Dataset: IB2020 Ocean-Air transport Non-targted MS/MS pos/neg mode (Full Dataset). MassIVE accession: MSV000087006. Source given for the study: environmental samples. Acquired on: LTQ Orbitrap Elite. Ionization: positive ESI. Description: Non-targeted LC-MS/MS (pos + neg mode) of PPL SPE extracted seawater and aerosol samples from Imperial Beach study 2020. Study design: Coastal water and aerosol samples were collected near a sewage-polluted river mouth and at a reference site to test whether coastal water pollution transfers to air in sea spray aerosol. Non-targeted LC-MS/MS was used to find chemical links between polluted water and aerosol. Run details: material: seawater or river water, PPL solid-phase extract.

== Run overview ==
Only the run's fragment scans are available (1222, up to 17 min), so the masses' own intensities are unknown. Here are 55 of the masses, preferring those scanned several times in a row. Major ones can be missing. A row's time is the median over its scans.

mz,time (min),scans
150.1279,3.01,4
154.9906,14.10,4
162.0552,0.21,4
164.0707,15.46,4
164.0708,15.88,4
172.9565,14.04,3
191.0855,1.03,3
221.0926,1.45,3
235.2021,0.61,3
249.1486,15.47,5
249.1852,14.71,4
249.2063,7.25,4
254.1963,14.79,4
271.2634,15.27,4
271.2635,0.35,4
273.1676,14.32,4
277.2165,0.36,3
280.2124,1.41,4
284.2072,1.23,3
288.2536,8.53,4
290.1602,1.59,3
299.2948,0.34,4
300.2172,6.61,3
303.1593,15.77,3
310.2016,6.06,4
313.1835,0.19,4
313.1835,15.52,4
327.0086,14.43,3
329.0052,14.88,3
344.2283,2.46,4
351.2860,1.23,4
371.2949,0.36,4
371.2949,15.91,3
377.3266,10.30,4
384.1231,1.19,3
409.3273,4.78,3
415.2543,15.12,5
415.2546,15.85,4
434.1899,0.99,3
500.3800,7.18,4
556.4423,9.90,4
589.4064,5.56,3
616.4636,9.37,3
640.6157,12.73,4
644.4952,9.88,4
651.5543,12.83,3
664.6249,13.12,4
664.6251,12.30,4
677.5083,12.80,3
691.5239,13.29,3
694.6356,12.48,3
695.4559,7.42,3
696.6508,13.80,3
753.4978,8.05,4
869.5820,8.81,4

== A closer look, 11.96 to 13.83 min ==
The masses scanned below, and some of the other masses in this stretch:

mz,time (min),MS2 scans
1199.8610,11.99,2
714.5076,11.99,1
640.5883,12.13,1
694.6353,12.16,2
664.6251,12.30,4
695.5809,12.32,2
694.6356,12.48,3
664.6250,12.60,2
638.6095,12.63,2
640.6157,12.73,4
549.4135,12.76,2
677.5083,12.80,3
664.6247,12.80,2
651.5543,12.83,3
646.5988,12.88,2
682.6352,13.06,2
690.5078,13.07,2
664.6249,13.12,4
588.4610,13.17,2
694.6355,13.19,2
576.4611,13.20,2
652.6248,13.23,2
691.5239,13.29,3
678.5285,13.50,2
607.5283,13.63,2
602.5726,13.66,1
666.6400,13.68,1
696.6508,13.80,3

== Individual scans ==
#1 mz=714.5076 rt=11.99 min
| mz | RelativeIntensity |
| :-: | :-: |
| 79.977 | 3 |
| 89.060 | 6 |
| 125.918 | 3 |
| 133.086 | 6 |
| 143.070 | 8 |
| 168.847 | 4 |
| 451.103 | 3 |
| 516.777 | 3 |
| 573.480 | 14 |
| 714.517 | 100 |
By mass alone: 133.086 C6H13O3+, 89.060 C4H9O2+. Commonly read as 133.086 (polyethylene glycol unit), 89.060 (polyethylene glycol unit), though other structures fit. Formula: undetermined. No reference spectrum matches.

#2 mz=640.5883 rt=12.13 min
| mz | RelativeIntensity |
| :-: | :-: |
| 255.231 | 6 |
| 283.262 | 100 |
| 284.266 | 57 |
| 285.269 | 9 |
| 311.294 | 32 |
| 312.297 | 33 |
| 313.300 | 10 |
Tentative composition C39H78NO5+.
Peak formulas, by exact mass:
- 311.294 C20H39O2+
- 283.262 C18H35O2+
- 255.231 C16H31O2+

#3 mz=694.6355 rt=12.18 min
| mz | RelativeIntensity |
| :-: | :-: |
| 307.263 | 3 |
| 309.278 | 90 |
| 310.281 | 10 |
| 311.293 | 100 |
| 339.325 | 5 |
Tentative composition C43H84NO5+. Estimated probability 0.77.
Peak formulas, by exact mass:
- 339.325 C22H43O2+
- 311.293 C20H39O2+
- 309.278 C20H37O2+

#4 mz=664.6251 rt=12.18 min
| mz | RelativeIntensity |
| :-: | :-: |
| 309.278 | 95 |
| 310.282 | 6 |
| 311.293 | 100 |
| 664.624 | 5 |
Candidate ion formulas, none certain: C42H82NO4+, score 0.87. Under C42H82NO4+: peaks explained: 311.293 C20H39O2+, 309.278 C20H37O2+. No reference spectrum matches.

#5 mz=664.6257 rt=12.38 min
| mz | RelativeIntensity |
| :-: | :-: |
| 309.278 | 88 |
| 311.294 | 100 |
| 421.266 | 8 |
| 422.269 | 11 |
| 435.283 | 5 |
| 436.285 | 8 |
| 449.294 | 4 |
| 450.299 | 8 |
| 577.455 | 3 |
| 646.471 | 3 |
Candidate ion formulas, none certain: C42H82NO4+, score 0.79. Under C42H82NO4+: fragment formulas: 311.294 C20H39O2+, 309.278 C20H37O2+. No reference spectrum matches.

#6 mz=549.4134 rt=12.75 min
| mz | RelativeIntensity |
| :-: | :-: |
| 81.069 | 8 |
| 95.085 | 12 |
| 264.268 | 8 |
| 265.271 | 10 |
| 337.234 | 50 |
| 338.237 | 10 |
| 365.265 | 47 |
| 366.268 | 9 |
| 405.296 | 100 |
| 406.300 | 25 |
By mass alone: 95.085 C7H11+, 81.069 C6H9+. Formula: undetermined. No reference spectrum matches.

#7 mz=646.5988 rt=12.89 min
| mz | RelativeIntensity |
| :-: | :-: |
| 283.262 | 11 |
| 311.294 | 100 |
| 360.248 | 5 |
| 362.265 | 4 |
Candidate ion formulas, none certain: C38H80NO6+, score 0.74. If right, neutral C38H76O6, [M+NH4]+. Under C38H80NO6+: assigned product ions: 311.294 C20H39O2+, 283.262 C18H35O2+. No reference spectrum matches.

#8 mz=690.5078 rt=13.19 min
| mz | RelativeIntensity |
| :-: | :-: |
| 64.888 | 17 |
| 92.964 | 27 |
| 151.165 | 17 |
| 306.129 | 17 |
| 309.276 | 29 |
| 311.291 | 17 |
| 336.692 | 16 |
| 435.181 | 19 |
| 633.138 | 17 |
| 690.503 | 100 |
Tentative composition C37H73NO8P+.

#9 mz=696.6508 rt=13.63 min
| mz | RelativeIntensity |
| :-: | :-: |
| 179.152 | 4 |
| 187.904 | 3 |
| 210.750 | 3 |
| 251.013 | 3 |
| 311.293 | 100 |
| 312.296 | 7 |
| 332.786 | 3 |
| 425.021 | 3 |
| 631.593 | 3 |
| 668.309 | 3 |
Tentative composition C43H86NO5+. Estimated probability 0.84.
Peak formulas, by exact mass:
- 311.293 C20H39O2+
Structure candidates for C43H86NO5 [M]+, most likely first:
- 0.26 2-hydroxyethyl-methyl-bis(2-octadecanoyloxyethyl)azanium, CCCCCCCCCCCCCCCCCC(=O)OCC[N+](C)(CCO)CCOC(=O)CCCCCCCCCCCCCCCCC
- 0.74 something else

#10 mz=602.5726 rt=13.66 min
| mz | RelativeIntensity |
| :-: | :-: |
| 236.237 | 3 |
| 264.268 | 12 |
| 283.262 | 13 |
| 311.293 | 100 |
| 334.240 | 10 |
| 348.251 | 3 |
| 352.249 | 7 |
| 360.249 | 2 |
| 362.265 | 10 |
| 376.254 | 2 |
Candidate ion formulas, none certain: C36H76NO5+, score 0.74. If right, neutral C36H72O5, [M+NH4]+. Under C36H76NO5+: assigned ions: 311.293 C20H39O2+, 283.262 C18H35O2+, 264.268 C18H34N+. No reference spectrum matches.

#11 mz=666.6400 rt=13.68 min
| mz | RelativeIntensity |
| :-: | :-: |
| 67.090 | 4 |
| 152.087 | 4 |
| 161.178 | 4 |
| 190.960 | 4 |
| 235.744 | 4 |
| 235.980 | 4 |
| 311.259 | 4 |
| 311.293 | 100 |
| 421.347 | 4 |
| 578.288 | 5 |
Tentative composition C42H84NO4+. Estimated probability 0.81.
Peak formulas, by exact mass:
- 311.293 C20H39O2+
Structure candidates for C42H84NO4 [M]+, most likely first:
- 0.17 dimethylbis[2-(octadecanoyloxy)ethyl]azanium, CCCCCCCCCCCCCCCCCC(=O)OCC[N+](C)(C)CCOC(=O)CCCCCCCCCCCCCCCCC
- 0.83 something else

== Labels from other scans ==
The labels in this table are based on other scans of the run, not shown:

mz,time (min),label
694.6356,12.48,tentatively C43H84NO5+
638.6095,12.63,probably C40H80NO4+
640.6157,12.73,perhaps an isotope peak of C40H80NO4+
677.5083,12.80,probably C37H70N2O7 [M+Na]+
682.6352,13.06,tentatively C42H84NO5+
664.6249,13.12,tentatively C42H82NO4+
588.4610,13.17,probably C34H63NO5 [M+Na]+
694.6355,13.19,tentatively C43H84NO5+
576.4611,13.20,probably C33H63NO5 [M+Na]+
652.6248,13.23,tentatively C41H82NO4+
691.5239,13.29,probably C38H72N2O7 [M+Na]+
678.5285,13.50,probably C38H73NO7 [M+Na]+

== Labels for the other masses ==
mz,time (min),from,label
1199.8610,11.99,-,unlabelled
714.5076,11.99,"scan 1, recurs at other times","unlabelled (perhaps background, or a peak's tail)"
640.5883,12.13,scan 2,tentatively C39H78NO5+
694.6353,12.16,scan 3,tentatively C43H84NO5+
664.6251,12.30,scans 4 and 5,unlabelled
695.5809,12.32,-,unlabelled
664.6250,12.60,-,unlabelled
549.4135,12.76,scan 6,unlabelled
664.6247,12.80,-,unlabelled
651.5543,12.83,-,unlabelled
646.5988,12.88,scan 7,unlabelled
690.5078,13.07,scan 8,tentatively C37H73NO8P+
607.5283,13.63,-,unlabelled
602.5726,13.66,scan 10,unlabelled
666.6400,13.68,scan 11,tentatively C42H84NO4+
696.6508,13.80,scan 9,tentatively C43H86NO5+